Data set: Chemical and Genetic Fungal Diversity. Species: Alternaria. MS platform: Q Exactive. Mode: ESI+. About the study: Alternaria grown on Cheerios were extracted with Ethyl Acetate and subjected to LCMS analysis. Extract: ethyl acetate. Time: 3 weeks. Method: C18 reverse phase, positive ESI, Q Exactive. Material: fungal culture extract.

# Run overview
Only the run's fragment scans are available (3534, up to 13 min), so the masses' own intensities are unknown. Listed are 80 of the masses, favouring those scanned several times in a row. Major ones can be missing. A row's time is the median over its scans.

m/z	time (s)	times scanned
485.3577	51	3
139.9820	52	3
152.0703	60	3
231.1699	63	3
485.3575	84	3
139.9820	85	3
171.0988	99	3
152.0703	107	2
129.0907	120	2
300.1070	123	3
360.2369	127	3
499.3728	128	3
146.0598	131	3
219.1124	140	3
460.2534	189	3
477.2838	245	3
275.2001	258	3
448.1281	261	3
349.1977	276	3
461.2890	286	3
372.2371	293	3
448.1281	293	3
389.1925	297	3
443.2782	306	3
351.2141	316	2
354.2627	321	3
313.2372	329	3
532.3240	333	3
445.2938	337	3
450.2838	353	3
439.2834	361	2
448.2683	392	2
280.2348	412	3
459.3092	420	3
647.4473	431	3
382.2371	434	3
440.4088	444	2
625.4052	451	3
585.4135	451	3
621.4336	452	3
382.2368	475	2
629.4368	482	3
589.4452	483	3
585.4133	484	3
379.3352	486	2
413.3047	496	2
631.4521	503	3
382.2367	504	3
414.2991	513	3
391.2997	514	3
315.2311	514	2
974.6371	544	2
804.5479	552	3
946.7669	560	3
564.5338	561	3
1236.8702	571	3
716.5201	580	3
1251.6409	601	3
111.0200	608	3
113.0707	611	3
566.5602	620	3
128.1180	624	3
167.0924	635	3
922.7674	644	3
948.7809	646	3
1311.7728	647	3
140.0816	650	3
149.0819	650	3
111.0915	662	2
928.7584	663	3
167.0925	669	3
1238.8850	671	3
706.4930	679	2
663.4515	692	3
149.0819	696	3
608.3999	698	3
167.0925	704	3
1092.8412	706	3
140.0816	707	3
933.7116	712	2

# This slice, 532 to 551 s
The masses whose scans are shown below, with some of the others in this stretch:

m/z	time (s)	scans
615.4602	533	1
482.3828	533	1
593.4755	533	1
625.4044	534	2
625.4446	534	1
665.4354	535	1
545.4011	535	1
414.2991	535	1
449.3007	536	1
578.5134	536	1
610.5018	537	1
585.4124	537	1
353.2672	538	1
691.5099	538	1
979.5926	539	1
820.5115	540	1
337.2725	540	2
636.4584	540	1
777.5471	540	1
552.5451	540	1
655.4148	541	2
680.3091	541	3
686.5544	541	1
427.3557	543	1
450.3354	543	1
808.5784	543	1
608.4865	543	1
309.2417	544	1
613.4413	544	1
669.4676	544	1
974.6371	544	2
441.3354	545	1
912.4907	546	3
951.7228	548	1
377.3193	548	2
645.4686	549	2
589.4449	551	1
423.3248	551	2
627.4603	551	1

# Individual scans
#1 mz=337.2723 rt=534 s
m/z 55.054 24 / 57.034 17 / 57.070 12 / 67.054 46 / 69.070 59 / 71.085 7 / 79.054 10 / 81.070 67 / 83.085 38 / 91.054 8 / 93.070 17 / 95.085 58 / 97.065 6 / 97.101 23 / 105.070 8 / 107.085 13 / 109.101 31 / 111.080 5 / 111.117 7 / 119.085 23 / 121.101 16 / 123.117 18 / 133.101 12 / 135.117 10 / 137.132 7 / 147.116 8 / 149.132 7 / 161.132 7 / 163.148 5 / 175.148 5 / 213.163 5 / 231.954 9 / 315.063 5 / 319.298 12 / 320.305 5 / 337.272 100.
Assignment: A weak lead: MG 18:2, C21H38O4, [M+H-H2O]+. (p = 0.70).
Fragment ions:
- 55.054 = C4H7+
- 57.034 = C3H5O+
- 57.070 = C4H9+
- 67.054 = C5H7+
- 69.070 = C5H9+
- 71.085 = C5H11+
- 79.054 = C6H7+
- 81.070 = C6H9+
- 83.085 = C6H11+
- 91.054 = C7H7+
- 93.070 = C7H9+
- 95.085 = C7H11+
- 97.065 = C6H9O+
- 97.101 = C7H13+
- 105.070 = C8H9+
- 107.085 = C8H11+
- 109.101 = C8H13+
- 111.080 = C7H11O+
- 111.117 = C8H15+
- 119.085 = C9H11+
- 123.117 = C9H15+
- 133.101 = C10H13+
- 135.117 = C10H15+
- 137.132 = C10H17+
- 147.116 = C11H15+
- 149.132 = C11H17+
- 161.132 = C12H17+
- 163.148 = C12H19+
- 175.148 = C13H19+
- 337.272 = C21H37O3+ (precursor)

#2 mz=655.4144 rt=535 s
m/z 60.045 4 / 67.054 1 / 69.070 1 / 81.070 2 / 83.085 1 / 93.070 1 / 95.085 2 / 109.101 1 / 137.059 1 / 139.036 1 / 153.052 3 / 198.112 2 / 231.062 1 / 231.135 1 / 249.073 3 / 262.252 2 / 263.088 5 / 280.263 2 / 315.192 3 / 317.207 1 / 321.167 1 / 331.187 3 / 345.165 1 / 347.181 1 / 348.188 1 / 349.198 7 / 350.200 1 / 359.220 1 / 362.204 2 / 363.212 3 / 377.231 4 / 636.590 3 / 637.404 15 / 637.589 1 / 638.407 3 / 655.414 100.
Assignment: Neutral losses: H2O to 637.404. By mass alone: 109.101 C8H13+, 95.085 C7H11+, 93.070 C7H9+, 83.085 C6H11+, 81.070 C6H9+, 69.070 C5H9+, 67.054 C5H7+, 60.045 C2H6NO+.

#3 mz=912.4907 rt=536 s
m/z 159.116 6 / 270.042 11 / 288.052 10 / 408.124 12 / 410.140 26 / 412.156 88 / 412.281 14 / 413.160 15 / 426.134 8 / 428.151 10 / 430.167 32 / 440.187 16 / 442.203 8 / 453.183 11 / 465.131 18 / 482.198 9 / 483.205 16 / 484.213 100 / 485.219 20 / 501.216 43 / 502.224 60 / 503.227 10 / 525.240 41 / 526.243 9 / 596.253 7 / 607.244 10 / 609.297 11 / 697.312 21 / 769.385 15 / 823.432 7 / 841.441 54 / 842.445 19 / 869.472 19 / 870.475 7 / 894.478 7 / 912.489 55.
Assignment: By mass alone: 159.116 C12H15+.

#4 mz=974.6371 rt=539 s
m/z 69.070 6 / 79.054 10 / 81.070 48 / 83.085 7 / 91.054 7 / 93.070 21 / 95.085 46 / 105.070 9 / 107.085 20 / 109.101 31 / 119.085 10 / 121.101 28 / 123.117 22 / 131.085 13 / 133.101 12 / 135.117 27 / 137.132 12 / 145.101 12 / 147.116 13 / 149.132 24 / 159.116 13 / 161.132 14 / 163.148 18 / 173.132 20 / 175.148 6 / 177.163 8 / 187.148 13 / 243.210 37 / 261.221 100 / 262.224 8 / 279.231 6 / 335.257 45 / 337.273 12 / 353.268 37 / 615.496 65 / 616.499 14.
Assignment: By mass alone: 173.132 C13H17+, 163.148 C12H19+, 161.132 C12H17+, 159.116 C12H15+, 149.132 C11H17+, 147.116 C11H15+, 145.101 C11H13+, 137.132 C10H17+, 135.117 C10H15+, 133.101 C10H13+, 131.085 C10H11+, 123.117 C9H15+, 119.085 C9H11+, 109.101 C8H13+, 107.085 C8H11+, 105.070 C8H9+, 95.085 C7H11+, 93.070 C7H9+, 91.054 C7H7+, 83.085 C6H11+, 81.070 C6H9+, 79.054 C6H7+, 69.070 C5H9+.

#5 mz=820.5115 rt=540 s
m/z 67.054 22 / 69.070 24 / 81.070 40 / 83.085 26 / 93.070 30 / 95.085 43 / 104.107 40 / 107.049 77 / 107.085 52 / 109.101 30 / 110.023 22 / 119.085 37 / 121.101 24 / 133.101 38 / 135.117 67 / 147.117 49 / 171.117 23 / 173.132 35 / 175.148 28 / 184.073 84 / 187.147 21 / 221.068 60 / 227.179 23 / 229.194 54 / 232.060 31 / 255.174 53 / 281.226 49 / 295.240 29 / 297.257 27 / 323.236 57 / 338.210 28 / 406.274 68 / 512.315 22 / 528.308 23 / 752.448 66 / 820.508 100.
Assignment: Neutral losses: C5H8 to 752.448. By mass alone: 173.132 C13H17+, 171.117 C13H15+, 147.117 C11H15+, 135.117 C10H15+, 133.101 C10H13+, 119.085 C9H11+, 110.023 C5H4NO2+, 109.101 C8H13+, 107.085 C8H11+, 107.049 C7H7O+, 104.107 C5H14NO+, 95.085 C7H11+, 93.070 C7H9+, 83.085 C6H11+, 81.070 C6H9+, 69.070 C5H9+, 67.054 C5H7+.

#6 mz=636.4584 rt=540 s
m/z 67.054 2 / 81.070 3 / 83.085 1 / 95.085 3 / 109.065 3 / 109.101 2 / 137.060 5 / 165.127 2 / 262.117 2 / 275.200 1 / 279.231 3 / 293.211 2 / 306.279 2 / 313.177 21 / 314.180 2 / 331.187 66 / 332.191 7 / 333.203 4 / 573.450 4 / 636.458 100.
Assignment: By mass alone: 137.060 C8H9O2+, 95.085 C7H11+, 81.070 C6H9+.

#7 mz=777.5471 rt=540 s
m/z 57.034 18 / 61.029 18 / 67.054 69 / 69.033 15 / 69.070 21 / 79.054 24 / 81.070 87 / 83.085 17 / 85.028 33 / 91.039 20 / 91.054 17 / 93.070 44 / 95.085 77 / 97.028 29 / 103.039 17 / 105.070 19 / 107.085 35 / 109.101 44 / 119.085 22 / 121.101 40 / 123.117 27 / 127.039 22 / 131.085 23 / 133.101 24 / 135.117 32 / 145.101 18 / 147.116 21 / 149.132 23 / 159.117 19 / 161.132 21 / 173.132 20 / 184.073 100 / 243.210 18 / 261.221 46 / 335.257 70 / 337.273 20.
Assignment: By mass alone: 173.132 C13H17+, 161.132 C12H17+, 159.117 C12H15+, 149.132 C11H17+, 147.116 C11H15+, 145.101 C11H13+, 135.117 C10H15+, 133.101 C10H13+, 131.085 C10H11+, 127.039 C6H7O3+, 123.117 C9H15+, 119.085 C9H11+, 109.101 C8H13+, 107.085 C8H11+, 105.070 C8H9+, 103.039 C4H7O3+, 97.028 C5H5O2+, 95.085 C7H11+, 93.070 C7H9+, 91.054 C7H7+, 91.039 C3H7O3+, 85.028 C4H5O2+, 83.085 C6H11+, 81.070 C6H9+, 79.054 C6H7+, 69.070 C5H9+, 69.033 C4H5O+, 67.054 C5H7+, 61.029 C2H5O2+, 57.034 C3H5O+.

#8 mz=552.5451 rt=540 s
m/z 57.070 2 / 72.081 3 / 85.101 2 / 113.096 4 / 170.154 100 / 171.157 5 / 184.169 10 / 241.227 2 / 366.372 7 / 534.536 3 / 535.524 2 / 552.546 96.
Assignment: Likely formula C34H69N3O2 ([M+H]+, ion C34H70N3O2+). (p = 0.81). Class: Fatty Acyls.
Fragment ions:
- 113.096 = C7H13O+
- 170.154 = C10H20NO+
- 184.169 = C11H22NO+
- 366.372 = C24H48NO+
- 552.546 = C34H70N3O2+ (precursor)
Ranked candidates for C34H69N3O2 [M+H]+:
- CCCCCCCCCCCCCCCCCCCC(=O)NCCCCNCCCNC(=O)CCCCCC (in silico), p=12%
- none of these, p=88%

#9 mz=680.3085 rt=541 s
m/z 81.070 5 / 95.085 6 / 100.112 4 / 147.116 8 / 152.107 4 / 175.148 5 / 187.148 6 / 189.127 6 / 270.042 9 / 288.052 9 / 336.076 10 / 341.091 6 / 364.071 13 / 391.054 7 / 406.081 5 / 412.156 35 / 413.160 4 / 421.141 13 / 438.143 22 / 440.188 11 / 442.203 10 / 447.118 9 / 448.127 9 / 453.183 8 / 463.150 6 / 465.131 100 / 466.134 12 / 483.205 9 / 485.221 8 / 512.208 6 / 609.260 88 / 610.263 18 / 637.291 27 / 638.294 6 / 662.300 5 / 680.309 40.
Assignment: By mass alone: 147.116 C11H15+, 95.085 C7H11+.

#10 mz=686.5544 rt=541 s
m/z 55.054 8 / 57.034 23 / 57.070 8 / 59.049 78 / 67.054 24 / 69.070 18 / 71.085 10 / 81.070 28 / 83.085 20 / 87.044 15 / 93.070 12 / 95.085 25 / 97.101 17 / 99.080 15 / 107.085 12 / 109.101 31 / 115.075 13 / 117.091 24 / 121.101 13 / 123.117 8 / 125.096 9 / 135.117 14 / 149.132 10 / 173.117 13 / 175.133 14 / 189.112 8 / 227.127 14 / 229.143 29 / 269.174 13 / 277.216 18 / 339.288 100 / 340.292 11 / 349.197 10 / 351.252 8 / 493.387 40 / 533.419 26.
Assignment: Best ion formula, uncertain: C39H76NO8+.
Fragment ions:
- 55.054 = C4H7+
- 57.034 = C3H5O+
- 57.070 = C4H9+
- 59.049 = C3H7O+
- 67.054 = C5H7+
- 69.070 = C5H9+
- 71.085 = C5H11+
- 81.070 = C6H9+
- 83.085 = C6H11+
- 87.044 = C4H7O2+
- 93.070 = C7H9+
- 95.085 = C7H11+
- 97.101 = C7H13+
- 99.080 = C6H11O+
- 107.085 = C8H11+
- 109.101 = C8H13+
- 115.075 = C6H11O2+
- 117.091 = C6H13O2+
- 123.117 = C9H15+
- 125.096 = C8H13O+
- 135.117 = C10H15+
- 149.132 = C11H17+
- 173.117 = C9H17O3+
- 175.133 = C9H19O3+
- 189.112 = C9H17O4+
- 227.127 = C12H19O4+
- 229.143 = C12H21O4+
- 269.174 = C15H25O4+
- 277.216 = C18H29O2+
- 339.288 = C21H39O3+
- 351.252 = C21H35O4+

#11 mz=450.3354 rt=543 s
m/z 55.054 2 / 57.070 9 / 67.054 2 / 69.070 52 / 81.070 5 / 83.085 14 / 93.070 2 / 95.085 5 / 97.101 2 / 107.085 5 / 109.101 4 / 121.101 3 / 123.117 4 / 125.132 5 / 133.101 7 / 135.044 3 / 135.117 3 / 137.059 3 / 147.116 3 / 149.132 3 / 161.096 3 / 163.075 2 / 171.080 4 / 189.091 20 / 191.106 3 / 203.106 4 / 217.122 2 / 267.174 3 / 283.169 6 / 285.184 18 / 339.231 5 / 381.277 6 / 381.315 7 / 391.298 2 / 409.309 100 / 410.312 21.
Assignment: Best ion formula, uncertain: C30H44NO2+. This ion alone may not settle the call. (p = 0.54).
Fragment ions:
- 57.070 = C4H9+
- 69.070 = C5H9+
- 81.070 = C6H9+
- 83.085 = C6H11+
- 95.085 = C7H11+
- 107.085 = C8H11+
- 109.101 = C8H13+
- 125.132 = C9H17+
- 133.101 = C10H13+
- 189.091 = C12H13O2+
- 283.169 = C19H23O2+
- 285.184 = C19H25O2+
- 339.231 = C23H31O2+
- 381.277 = C26H37O2+
- 381.315 = C27H41O+
- 409.309 = C28H41O2+

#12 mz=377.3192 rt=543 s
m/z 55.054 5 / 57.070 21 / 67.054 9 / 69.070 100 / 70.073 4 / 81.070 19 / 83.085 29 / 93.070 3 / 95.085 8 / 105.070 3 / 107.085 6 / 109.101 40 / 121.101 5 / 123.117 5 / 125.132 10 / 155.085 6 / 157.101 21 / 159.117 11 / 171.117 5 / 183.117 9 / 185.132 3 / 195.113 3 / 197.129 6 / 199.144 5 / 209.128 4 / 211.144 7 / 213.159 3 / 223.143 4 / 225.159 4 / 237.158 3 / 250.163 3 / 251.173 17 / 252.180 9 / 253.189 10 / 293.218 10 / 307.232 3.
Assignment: Likely formula C28H44O2 ([M+H-2H2O]+, ion C28H41+). (p = 0.82).
Fragment ions:
- 55.054 = C4H7+
- 57.070 = C4H9+
- 67.054 = C5H7+
- 69.070 = C5H9+
- 81.070 = C6H9+
- 83.085 = C6H11+
- 95.085 = C7H11+
- 107.085 = C8H11+
- 109.101 = C8H13+
- 123.117 = C9H15+
- 125.132 = C9H17+
- 155.085 = C12H11+
- 157.101 = C12H13+
- 159.117 = C12H15+
- 171.117 = C13H15+
- 183.117 = C14H15+
Ranked candidates for C28H44O2 [M+H-2H2O]+:
- 5,6-Epoxyergosterol, CC(C)C(C)C=CC(C)C1CCC2C3=CC4OC45CC(O)CCC5(C)C3CCC21C, p=20%
- CC(C)C(C)C=CC(C)C1CCC2C3=CCC4(O)CC(O)CCC4(C)C3=CCC21C (in silico), p=4%
- CC(C)C(C)C=CC(C)C1CCC2C3=CC(O)C4=CC(O)CCC4(C)C3CCC21C (in silico), p=4%
- none of these, p=72%

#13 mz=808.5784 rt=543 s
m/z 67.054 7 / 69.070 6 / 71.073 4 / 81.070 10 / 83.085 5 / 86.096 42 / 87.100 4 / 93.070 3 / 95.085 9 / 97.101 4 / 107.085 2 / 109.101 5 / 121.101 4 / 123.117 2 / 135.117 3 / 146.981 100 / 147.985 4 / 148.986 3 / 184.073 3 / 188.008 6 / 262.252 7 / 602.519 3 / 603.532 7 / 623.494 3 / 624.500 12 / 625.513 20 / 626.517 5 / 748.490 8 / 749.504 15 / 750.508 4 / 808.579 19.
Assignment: Likely formula C44H84NO8P ([M+Na]+, ion C44H84NNaO8P+). (p = 0.81). Class: Glycerophospholipids.
Fragment ions:
- 67.054 = C5H7+
- 69.070 = C5H9+
- 81.070 = C6H9+
- 83.085 = C6H11+
- 86.096 = C5H12N+
- 95.085 = C7H11+
- 109.101 = C8H13+
- 146.981 = C2H5NaO4P+
- 188.008 = C4H8NNaO4P+
- 262.252 = C18H32N+
- 808.579 = C44H84NNaO8P+ (precursor)

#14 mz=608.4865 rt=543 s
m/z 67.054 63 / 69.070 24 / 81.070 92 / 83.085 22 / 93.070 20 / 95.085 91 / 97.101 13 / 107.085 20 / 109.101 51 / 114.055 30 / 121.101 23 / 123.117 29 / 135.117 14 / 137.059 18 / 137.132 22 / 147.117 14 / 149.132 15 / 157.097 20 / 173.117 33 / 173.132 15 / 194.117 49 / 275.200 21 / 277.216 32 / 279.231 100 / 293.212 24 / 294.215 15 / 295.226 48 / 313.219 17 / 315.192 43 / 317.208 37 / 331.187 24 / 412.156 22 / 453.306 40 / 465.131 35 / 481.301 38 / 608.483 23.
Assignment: Best ion formula, uncertain: C36H66NO6+. This ion alone may not settle the call. (p = 0.60).
Fragment ions:
- 67.054 = C5H7+
- 69.070 = C5H9+
- 81.070 = C6H9+
- 83.085 = C6H11+
- 93.070 = C7H9+
- 95.085 = C7H11+
- 97.101 = C7H13+
- 107.085 = C8H11+
- 109.101 = C8H13+
- 123.117 = C9H15+
- 135.117 = C10H15+
- 137.059 = C8H9O2+
- 137.132 = C10H17+
- 147.117 = C11H15+
- 149.132 = C11H17+
- 173.117 = C9H17O3+
- 173.132 = C13H17+
- 194.117 = C11H16NO2+
- 275.200 = C18H27O2+
- 277.216 = C18H29O2+
- 279.231 = C18H31O2+
- 295.226 = C18H31O3+
- 453.306 = C25H43NO6+•
- 608.483 = C36H66NO6+ (precursor)

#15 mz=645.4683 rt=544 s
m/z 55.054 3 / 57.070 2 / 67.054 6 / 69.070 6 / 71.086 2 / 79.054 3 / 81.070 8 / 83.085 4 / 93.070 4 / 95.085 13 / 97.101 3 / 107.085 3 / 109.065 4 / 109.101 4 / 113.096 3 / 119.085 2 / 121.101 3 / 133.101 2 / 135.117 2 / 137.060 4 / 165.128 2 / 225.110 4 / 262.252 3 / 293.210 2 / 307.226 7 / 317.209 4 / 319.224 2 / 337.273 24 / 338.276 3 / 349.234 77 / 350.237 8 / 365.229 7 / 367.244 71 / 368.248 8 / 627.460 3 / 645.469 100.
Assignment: Best ion formula, uncertain: C37H66NaO7+. This scan alone may not settle the call. (p = 0.83).
Fragment ions:
- 67.054 = C5H7+
- 69.070 = C5H9+
- 81.070 = C6H9+
- 83.085 = C6H11+
- 93.070 = C7H9+
- 95.085 = C7H11+
- 109.065 = C7H9O+
- 109.101 = C8H13+
- 137.060 = C8H9O2+
- 225.110 = C10H18NaO4+
- 307.226 = C19H31O3+
- 317.209 = C18H30NaO3+
- 337.273 = C21H37O3+
- 349.234 = C19H34NaO4+
- 365.229 = C19H34NaO5+
- 367.244 = C19H36NaO5+
- 645.469 = C37H66NaO7+ (precursor)
Ranked candidates for C37H66O7 [M+Na]+:
- Bullatacin, CCCCCCCCCCC(O)C1CCC(C2CCC(C(O)CCCCCCCCCCC(O)CC3=CC(C)OC3=O)O2)O1, p=8%
- Bullatacinone, CCCCCCCCCCC(O)C1CCC(C2CCC(C(O)CCCCCCCCCCC3CC(CC(C)=O)C(=O)O3)O2)O1, p=5%
- Squamocin, CCCCCCC(O)CCCC(O)C1CCC(C2CCC(C(O)CCCCCCCCCCCCC3=CC(C)OC3=O)O2)O1, p=3%
- none of these, p=84%

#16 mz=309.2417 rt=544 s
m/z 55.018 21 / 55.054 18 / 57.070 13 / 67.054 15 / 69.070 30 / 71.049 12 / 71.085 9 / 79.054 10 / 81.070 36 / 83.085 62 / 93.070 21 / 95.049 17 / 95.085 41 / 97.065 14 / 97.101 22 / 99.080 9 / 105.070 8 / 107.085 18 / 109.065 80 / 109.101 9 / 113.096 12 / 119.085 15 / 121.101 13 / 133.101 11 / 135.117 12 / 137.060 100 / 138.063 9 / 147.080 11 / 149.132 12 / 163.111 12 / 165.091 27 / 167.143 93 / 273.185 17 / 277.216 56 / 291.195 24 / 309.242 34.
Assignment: Likely formula C19H32O3 ([M+H]+, ion C19H33O3+). (p = 0.81).
Fragment ions:
- 55.018 = C3H3O+
- 55.054 = C4H7+
- 57.070 = C4H9+
- 67.054 = C5H7+
- 69.070 = C5H9+
- 71.049 = C4H7O+
- 71.085 = C5H11+
- 79.054 = C6H7+
- 81.070 = C6H9+
- 83.085 = C6H11+
- 93.070 = C7H9+
- 95.049 = C6H7O+
- 95.085 = C7H11+
- 97.065 = C6H9O+
- 97.101 = C7H13+
- 99.080 = C6H11O+
- 105.070 = C8H9+
- 107.085 = C8H11+
- 109.065 = C7H9O+
- 109.101 = C8H13+
- 113.096 = C7H13O+
- 119.085 = C9H11+
- 133.101 = C10H13+
- 135.117 = C10H15+
- 137.060 = C8H9O2+
- 147.080 = C10H11O+
- 149.132 = C11H17+
- 163.111 = C11H15O+
- 165.091 = C10H13O2+
- 167.143 = C11H19O+
- 277.216 = C18H29O2+
- 309.242 = C19H33O3+ (precursor)

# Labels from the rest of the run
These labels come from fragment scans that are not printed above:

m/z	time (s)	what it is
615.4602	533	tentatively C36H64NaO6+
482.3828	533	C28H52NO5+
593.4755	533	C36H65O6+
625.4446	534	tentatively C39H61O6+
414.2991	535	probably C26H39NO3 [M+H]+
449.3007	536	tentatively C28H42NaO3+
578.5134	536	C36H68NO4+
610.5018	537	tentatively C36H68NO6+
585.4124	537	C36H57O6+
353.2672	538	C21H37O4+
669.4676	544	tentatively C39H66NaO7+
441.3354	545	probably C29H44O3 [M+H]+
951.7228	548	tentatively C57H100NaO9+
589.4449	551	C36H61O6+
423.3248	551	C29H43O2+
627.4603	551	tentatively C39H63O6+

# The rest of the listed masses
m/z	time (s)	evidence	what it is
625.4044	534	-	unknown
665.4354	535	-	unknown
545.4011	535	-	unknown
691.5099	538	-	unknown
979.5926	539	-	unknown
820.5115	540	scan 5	unknown
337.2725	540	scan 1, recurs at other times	tentatively MG 18:2, C21H38O4 [M+H-H2O]+ (perhaps background, or a peak's tail)
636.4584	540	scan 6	unknown
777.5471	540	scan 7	unknown
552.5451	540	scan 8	probably C34H69N3O2 [M+H]+
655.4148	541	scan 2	unknown
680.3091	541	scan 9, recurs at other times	unknown (perhaps background, or a peak's tail)
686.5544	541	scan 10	tentatively C39H76NO8+
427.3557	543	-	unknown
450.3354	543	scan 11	tentatively C30H44NO2+
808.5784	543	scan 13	probably C44H84NO8P [M+Na]+
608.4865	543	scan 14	tentatively C36H66NO6+
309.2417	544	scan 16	probably C19H32O3 [M+H]+
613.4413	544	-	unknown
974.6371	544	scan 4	unknown
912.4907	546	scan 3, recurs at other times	unknown (perhaps background, or a peak's tail)
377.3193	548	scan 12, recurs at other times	probably C28H44O2 [M+H-2H2O]+ (perhaps background, or a peak's tail)
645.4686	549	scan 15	tentatively C37H66NaO7+